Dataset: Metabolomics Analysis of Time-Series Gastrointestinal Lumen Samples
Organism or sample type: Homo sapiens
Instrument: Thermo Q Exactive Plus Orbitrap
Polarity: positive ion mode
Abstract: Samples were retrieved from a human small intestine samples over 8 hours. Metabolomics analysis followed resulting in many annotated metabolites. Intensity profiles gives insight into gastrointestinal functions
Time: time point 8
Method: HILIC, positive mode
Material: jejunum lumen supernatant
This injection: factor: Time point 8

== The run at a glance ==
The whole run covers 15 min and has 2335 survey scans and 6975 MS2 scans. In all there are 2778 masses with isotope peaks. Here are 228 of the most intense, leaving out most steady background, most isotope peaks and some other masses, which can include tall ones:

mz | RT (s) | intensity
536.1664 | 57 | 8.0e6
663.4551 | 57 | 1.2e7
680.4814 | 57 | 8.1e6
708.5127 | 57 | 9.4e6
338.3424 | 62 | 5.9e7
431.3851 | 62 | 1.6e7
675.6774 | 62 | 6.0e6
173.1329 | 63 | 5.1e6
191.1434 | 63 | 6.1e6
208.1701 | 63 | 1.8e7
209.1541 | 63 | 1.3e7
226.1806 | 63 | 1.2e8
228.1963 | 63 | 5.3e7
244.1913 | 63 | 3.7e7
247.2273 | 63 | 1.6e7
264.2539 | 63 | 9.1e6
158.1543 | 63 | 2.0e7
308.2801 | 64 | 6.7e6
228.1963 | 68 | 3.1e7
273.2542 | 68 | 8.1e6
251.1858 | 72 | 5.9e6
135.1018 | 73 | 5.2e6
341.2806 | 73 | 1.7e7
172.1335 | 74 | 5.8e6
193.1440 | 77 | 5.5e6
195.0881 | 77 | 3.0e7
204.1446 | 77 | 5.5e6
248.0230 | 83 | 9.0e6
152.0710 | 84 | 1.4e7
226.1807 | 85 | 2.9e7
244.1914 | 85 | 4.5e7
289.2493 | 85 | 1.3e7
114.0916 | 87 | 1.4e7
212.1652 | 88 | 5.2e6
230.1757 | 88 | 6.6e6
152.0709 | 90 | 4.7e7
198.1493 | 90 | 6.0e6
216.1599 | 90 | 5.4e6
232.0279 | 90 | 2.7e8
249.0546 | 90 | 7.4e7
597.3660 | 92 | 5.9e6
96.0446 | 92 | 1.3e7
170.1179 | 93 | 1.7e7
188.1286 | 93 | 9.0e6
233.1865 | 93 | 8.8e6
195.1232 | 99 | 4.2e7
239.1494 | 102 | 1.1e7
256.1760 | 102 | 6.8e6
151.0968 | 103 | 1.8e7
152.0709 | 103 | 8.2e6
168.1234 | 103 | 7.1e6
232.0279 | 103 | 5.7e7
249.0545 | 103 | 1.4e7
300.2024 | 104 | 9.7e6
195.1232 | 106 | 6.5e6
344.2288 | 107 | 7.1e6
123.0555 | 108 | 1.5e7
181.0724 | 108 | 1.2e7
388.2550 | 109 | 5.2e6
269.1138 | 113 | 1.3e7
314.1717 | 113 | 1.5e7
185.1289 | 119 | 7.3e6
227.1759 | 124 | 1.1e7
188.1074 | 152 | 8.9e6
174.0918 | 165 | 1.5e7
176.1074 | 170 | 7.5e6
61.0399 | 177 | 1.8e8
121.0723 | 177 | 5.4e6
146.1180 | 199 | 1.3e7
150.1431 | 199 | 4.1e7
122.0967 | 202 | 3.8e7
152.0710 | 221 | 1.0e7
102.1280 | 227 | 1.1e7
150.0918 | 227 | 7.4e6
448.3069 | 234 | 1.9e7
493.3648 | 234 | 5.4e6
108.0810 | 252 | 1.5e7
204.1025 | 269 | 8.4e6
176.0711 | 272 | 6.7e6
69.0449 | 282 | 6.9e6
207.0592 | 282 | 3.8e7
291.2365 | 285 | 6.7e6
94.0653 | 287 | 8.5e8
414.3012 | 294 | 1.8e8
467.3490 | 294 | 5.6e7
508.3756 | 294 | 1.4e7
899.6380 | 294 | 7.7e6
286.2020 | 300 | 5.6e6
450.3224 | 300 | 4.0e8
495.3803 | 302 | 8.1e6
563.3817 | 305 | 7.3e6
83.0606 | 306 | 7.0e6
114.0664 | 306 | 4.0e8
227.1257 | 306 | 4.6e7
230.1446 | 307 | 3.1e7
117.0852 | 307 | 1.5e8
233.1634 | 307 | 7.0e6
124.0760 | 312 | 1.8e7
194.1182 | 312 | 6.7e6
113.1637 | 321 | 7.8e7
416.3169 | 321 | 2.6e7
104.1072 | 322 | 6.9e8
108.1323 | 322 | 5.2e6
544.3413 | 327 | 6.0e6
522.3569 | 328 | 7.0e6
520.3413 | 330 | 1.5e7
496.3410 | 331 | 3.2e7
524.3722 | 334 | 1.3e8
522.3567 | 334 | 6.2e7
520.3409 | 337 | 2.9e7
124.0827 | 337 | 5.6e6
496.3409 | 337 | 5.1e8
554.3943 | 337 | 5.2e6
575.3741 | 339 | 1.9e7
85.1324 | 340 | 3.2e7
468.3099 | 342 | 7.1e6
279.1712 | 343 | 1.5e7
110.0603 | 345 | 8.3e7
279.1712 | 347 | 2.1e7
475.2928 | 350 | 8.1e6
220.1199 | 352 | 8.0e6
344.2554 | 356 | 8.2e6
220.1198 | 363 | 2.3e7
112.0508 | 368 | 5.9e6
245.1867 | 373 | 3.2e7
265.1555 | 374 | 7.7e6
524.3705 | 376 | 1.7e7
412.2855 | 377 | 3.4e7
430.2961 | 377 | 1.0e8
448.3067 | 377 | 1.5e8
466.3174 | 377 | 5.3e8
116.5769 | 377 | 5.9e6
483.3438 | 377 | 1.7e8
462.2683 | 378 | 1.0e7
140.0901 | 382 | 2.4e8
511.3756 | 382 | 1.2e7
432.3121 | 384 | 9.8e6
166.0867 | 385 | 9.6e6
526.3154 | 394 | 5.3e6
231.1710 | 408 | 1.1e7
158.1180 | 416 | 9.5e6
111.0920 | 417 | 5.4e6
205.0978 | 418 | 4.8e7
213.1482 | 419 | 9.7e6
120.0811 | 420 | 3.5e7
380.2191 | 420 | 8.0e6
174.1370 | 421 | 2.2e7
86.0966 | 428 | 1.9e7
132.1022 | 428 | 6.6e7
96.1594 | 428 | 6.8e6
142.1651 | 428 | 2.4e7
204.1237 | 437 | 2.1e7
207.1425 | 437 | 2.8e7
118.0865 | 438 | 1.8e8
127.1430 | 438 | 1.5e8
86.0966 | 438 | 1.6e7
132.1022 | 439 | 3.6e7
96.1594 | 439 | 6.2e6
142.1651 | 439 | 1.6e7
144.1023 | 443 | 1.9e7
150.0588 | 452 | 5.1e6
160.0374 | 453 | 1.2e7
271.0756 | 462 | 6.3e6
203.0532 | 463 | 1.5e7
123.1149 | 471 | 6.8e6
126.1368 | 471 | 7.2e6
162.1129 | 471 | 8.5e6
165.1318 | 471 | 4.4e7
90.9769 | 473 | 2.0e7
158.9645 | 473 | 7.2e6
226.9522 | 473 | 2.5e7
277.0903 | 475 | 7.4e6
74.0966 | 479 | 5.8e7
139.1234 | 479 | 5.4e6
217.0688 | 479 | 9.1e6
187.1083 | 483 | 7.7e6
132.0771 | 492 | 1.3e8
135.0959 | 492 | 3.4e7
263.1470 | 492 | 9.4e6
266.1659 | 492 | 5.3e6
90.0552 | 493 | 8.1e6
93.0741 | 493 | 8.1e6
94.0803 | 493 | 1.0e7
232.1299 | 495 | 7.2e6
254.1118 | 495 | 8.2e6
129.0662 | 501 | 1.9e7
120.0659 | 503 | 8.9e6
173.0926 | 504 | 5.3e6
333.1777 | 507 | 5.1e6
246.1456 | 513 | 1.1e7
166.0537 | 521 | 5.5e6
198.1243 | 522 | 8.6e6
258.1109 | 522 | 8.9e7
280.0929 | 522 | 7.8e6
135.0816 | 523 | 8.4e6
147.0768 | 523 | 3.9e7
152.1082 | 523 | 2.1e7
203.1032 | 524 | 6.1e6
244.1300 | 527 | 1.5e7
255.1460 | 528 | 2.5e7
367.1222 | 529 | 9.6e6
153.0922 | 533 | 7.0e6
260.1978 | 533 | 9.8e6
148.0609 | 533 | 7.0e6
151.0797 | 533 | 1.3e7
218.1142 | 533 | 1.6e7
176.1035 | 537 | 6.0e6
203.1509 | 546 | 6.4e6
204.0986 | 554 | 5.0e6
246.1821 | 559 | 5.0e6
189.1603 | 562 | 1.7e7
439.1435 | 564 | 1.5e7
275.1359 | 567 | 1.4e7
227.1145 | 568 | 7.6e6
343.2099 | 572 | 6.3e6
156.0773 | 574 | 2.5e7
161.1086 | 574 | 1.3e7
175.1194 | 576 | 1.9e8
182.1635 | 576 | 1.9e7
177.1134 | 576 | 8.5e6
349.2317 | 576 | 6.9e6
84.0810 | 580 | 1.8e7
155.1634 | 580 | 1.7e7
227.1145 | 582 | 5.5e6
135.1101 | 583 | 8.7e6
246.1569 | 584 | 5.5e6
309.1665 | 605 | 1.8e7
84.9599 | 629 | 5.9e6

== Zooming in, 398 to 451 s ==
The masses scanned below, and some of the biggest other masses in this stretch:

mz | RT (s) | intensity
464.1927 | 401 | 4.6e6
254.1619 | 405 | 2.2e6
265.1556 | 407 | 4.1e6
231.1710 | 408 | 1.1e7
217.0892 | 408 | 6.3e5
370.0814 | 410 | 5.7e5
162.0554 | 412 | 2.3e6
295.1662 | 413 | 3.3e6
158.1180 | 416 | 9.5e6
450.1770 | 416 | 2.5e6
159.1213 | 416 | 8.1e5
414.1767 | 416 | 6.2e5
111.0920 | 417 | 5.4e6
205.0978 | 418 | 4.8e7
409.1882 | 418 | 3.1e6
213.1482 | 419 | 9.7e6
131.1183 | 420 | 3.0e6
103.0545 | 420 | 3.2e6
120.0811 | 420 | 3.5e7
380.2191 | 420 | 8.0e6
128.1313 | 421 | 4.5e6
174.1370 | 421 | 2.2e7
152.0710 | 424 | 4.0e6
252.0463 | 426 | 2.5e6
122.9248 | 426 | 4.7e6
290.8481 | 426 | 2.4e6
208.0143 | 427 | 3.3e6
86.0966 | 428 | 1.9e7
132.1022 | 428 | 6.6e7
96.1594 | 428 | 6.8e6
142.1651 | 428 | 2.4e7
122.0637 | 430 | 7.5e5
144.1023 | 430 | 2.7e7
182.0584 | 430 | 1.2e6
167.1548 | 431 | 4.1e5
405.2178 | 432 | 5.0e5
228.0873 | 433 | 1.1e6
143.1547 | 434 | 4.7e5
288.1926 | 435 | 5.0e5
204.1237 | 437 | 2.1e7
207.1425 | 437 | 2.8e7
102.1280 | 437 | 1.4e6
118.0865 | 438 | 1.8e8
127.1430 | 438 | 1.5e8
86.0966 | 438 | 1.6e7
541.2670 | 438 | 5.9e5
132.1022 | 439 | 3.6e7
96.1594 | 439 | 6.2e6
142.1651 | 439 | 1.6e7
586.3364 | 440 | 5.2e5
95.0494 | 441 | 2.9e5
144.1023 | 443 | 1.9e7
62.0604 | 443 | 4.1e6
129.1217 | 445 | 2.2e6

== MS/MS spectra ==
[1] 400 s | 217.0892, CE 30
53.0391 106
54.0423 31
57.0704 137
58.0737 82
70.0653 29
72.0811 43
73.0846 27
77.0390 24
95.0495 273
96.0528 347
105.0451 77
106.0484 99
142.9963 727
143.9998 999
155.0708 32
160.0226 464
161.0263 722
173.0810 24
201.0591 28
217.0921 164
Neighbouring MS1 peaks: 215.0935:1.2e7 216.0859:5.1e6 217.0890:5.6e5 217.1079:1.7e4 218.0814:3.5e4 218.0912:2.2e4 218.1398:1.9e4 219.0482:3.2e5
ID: Reads as magnesium adduct ion (MgC4H16N3O4Na+). Estimated probability 0.55.

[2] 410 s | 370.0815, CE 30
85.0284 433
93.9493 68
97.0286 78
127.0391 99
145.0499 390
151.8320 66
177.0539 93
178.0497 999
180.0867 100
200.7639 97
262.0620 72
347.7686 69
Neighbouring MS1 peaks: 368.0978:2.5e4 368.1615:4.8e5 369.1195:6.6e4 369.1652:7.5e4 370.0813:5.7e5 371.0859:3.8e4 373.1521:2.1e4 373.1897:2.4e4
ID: Best ion formula, uncertain: C12H20NO10S+. Estimated probability 0.77.
Peaks:
180.0867 = C6H14NO5+
178.0497 = C9H8NO3+
145.0499 = C6H9O4+
127.0391 = C6H7O3+
97.0286 = C5H5O2+
85.0284 = C4H5O2+

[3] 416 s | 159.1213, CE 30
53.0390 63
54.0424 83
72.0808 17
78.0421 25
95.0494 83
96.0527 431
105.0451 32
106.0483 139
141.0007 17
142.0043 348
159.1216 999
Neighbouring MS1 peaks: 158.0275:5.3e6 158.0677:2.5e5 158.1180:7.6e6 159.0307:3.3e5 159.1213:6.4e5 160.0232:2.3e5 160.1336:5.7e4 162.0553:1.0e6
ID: No confident formula. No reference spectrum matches.

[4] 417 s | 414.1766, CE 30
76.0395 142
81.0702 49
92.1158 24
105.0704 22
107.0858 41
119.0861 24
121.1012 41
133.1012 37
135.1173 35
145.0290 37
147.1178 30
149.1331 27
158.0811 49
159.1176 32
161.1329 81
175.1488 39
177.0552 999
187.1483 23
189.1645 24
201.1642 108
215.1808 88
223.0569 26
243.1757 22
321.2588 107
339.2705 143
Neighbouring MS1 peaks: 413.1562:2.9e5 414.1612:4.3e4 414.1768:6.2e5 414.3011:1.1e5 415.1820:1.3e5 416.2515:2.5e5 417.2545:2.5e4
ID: Best ion formula, uncertain: C19H28NO9+. This scan alone may not settle the call. Estimated probability 0.78.
Peaks:
215.1808 = C16H23+
201.1642 = C15H21+
177.0552 = C10H9O3+
161.1329 = C12H17+
158.0811 = C7H12NO3+
121.1012 = C9H13+
107.0858 = C8H11+
81.0702 = C6H9+

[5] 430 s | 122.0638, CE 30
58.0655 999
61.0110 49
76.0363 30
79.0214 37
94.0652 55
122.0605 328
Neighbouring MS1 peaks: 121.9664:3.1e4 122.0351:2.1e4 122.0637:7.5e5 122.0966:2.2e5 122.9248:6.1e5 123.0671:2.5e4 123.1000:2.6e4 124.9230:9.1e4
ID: Likely formula C4H11NOS ([M+H]+, ion C4H12NOS+). Estimated probability 0.99.
Peaks:
61.0110 = C2H5S+ loss of C2H7NO
58.0655 = C3H8N+ loss of CH4OS

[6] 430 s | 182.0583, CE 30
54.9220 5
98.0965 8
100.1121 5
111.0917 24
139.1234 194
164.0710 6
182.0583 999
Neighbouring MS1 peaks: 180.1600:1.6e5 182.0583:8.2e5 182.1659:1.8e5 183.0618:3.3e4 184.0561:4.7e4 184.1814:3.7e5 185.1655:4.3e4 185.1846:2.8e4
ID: Ion formula C7H13KNO2+; adduct and structure open. This ion alone may not settle the call.

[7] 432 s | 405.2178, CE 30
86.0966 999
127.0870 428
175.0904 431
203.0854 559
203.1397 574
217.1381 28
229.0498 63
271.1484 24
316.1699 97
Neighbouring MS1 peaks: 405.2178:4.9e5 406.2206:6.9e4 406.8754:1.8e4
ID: Likely formula C17H32N4O5S ([M+H]+, ion C17H33N4O5S+). Estimated probability 0.99. Class: Polypeptides.
Peaks:
316.1699 = C14H26N3O3S+ loss of C3H7NO2
203.1397 = C9H19N2O3+
175.0904 = C7H15N2OS+
127.0870 = C6H11N2O+
86.0966 = C5H12N+

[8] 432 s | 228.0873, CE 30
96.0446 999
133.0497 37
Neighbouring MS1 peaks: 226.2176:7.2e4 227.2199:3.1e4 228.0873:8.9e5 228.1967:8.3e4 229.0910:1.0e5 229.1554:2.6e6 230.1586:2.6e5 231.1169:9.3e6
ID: Ion formula C10H14NO5+; adduct and structure open. Estimated probability 0.99.
Peaks:
96.0446 = C5H6NO+

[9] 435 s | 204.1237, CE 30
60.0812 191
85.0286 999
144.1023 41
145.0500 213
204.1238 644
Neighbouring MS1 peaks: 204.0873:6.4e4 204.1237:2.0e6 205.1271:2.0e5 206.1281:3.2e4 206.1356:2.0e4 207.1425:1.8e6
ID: Ion formula C9H18NO4+; adduct and structure open. Estimated probability 1.00. Class: Carboxylic acids and derivatives.
Peaks:
204.1238 = C9H18NO4+ precursor
145.0500 = C6H9O4+ loss of C3H9N
144.1023 = C7H14NO2+ loss of C2H4O2
85.0286 = C4H5O2+
60.0812 = C3H10N+

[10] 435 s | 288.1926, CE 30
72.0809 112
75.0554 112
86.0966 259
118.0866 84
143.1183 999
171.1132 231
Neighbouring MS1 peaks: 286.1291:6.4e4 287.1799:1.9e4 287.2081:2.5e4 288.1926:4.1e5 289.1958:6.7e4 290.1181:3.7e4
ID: Likely formula C13H25N3O4 ([M+H]+, ion C13H26N3O4+). Estimated probability 0.99.
Peaks:
171.1132 = C8H15N2O2+
143.1183 = C7H15N2O+
118.0866 = C5H12NO2+
86.0966 = C5H12N+
75.0554 = C2H7N2O+
72.0809 = C4H10N+
Structure candidates for C13H25N3O4 [M+H]+, most likely first:
Gly-Ile-Val, CCC(C)C(NC(=O)CN)C(=O)NC(C(=O)O)C(C)C: 23%
Gly-Leu-Val, CC(C)CC(NC(=O)CN)C(=O)NC(C(=O)O)C(C)C: 7%
none of these: 70%

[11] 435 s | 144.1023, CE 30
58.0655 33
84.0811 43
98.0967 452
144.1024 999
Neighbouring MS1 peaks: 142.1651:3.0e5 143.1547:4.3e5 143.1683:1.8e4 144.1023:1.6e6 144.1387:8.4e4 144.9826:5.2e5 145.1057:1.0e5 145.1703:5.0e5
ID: Ion formula C7H14NO2+; adduct and structure open. Estimated probability 1.00. Class: Carboxylic acids and derivatives.
Peaks:
144.1024 = C7H14NO2+ precursor
98.0967 = C6H12N+ loss of CH2O2
84.0811 = C5H10N+ loss of C2H4O2
58.0655 = C3H8N+ loss of C4H6O2

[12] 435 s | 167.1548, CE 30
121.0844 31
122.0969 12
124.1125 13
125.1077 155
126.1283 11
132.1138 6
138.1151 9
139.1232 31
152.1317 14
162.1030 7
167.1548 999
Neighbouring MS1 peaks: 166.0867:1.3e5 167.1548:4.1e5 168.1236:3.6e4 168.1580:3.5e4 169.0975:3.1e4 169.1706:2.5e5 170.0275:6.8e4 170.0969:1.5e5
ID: Ion formula C10H19N2+; adduct and structure open. Estimated probability 0.99.
Peaks:
167.1548 = C10H19N2+ precursor
139.1232 = C8H15N2+ loss of C2H4
126.1283 = C8H16N+ loss of C2H3N
125.1077 = C7H13N2+ loss of C3H6
124.1125 = C8H14N+ loss of C2H5N
122.0969 = C8H12N+ loss of C2H7N

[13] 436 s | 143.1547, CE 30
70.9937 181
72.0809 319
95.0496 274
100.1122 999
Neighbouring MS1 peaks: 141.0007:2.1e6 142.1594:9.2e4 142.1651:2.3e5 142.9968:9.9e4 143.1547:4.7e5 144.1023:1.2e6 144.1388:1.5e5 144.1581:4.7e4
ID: Ion formula C8H19N2+; adduct and structure open. Estimated probability 0.99.
Peaks:
100.1122 = C6H14N+ loss of C2H5N
72.0809 = C4H10N+ loss of C4H9N

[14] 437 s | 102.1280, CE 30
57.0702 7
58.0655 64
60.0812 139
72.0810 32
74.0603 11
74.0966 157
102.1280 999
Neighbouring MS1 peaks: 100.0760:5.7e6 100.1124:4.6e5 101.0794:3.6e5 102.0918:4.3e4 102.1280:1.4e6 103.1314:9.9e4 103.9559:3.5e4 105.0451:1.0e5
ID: Ion formula C6H16N+; adduct and structure open. Estimated probability 1.00. Class: Organonitrogen compounds.
Peaks:
102.1280 = C6H16N+ precursor
74.0966 = C4H12N+ loss of C2H4
72.0810 = C4H10N+ loss of C2H6
60.0812 = C3H10N+ loss of C3H6
58.0655 = C3H8N+ loss of C3H8
57.0702 = C4H9+ loss of C2H7N

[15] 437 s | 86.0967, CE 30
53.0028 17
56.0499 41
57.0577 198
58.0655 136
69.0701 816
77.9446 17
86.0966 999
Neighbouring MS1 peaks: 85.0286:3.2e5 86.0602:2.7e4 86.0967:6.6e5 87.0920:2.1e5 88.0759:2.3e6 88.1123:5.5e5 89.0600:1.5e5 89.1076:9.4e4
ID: Ion formula C5H12N+; adduct and structure open. Estimated probability 1.00.
Peaks:
86.0966 = C5H12N+ precursor
69.0701 = C5H9+ loss of NH3
58.0655 = C3H8N+ loss of C2H4
56.0499 = C3H6N+ loss of C2H6

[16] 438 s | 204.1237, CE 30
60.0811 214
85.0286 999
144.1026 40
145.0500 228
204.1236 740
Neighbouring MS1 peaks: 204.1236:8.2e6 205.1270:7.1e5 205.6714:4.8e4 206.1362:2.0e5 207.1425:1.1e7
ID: Ion formula C9H18NO4+; adduct and structure open. Estimated probability 1.00. Class: Carboxylic acids and derivatives.
Peaks:
204.1236 = C9H18NO4+ precursor
145.0500 = C6H9O4+ loss of C3H9N
144.1026 = C7H14NO2+ loss of C2H4O2
85.0286 = C4H5O2+
60.0811 = C3H10N+

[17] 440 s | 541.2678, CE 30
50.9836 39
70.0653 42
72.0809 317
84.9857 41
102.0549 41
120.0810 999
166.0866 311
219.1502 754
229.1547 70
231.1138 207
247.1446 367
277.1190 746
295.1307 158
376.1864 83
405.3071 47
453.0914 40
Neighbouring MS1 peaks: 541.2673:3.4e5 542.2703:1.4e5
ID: Likely formula C28H36N4O7 ([M+H]+, ion C28H37N4O7+). Estimated probability 0.99.
Peaks:
376.1864 = C19H26N3O5+
277.1190 = C14H17N2O4+
247.1446 = C14H19N2O2+
231.1138 = C13H15N2O2+
229.1547 = C11H21N2O3+
219.1502 = C13H19N2O+
166.0866 = C9H12NO2+
120.0810 = C8H10N+
102.0549 = C4H8NO2+
72.0809 = C4H10N+
70.0653 = C4H8N+
Structure candidates for C28H36N4O7 [M+H]+, most likely first:
CC(C)C(NC(=O)C(N)Cc1ccccc1)C(=O)NC(CCC(=O)O)C(=O)NC(Cc1ccccc1)C(=O)O (in silico): 17%
none of these: 83%

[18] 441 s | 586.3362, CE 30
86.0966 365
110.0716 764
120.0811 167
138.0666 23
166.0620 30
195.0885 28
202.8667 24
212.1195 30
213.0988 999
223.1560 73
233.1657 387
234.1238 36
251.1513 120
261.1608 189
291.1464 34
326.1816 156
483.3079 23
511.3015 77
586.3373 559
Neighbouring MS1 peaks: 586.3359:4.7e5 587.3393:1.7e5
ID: Likely formula C29H43N7O6 ([M+H]+, ion C29H44N7O6+). Estimated probability 0.99. Class: Polypeptides.
Peaks:
586.3373 = C29H44N7O6+ precursor
261.1608 = C15H21N2O2+
251.1513 = C12H19N4O2+
233.1657 = C14H21N2O+
223.1560 = C11H19N4O+
213.0988 = C8H13N4O3+
120.0811 = C8H10N+
110.0716 = C5H8N3+
86.0966 = C5H12N+

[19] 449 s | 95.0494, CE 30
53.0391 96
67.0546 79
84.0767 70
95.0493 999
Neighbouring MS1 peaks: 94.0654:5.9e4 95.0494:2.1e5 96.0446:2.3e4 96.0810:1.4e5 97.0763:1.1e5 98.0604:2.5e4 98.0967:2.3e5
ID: Ion formula C6H7O+; adduct and structure open. May be an in-source fragment. Estimated probability 0.99.
Peaks:
95.0493 = C6H7O+ precursor
67.0546 = C5H7+ loss of CO
53.0391 = C4H5+ loss of C2H2O

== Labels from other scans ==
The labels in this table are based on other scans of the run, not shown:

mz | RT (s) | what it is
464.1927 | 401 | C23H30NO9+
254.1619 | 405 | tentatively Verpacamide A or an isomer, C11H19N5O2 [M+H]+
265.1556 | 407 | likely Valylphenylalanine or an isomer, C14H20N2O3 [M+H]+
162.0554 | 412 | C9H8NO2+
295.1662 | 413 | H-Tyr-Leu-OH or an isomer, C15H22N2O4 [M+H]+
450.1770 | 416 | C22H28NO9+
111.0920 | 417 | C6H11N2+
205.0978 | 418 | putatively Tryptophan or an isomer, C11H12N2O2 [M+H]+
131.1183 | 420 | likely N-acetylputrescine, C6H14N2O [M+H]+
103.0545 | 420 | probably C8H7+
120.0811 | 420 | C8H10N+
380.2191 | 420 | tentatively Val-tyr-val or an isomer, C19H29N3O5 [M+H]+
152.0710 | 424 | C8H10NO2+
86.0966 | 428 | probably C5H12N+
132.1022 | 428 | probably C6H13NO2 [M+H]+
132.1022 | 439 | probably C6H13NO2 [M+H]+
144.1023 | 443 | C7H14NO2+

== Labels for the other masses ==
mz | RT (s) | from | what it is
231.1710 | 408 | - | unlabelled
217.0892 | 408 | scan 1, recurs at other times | probably a magnesium adduct ion (perhaps background, or a peak's tail)
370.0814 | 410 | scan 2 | tentatively C12H20NO10S+
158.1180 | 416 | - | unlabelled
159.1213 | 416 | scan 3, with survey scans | probably an isotope peak of 158.1180
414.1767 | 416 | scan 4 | tentatively C19H28NO9+
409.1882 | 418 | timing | probably [2M+H]+ of the molecule that gives 205.0978 (putatively Tryptophan or an isomer)
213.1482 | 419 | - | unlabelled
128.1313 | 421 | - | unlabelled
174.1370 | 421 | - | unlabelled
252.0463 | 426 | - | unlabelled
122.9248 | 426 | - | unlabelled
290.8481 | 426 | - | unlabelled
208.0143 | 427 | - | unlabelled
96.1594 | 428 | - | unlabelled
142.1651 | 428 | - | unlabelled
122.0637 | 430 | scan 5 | probably C4H11NOS [M+H]+
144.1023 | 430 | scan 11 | C7H14NO2+
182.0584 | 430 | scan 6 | probably C7H13KNO2+
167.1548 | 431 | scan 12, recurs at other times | C10H19N2+ (perhaps background, or a peak's tail)
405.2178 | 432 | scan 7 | probably C17H32N4O5S [M+H]+
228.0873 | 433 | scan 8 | C10H14NO5+
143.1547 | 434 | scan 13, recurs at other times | C8H19N2+ (perhaps background, or a peak's tail)
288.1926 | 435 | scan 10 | probably C13H25N3O4 [M+H]+
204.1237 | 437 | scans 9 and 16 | C9H18NO4+
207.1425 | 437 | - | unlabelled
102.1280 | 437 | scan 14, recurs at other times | C6H16N+ (perhaps background, or a peak's tail)
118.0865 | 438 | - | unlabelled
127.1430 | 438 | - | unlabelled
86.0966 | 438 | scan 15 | C5H12N+
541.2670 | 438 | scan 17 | probably C28H36N4O7 [M+H]+
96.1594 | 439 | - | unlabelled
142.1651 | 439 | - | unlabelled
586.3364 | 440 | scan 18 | probably C29H43N7O6 [M+H]+
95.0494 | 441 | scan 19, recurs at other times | C6H7O+ (perhaps background, or a peak's tail)
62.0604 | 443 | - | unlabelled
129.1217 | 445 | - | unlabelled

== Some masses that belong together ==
- At 418 s, 2 masses probably come from one molecule, putatively Tryptophan or an isomer (C11H12N2O2): 205.0978 [M+H]+ and 409.1882 [2M+H]+.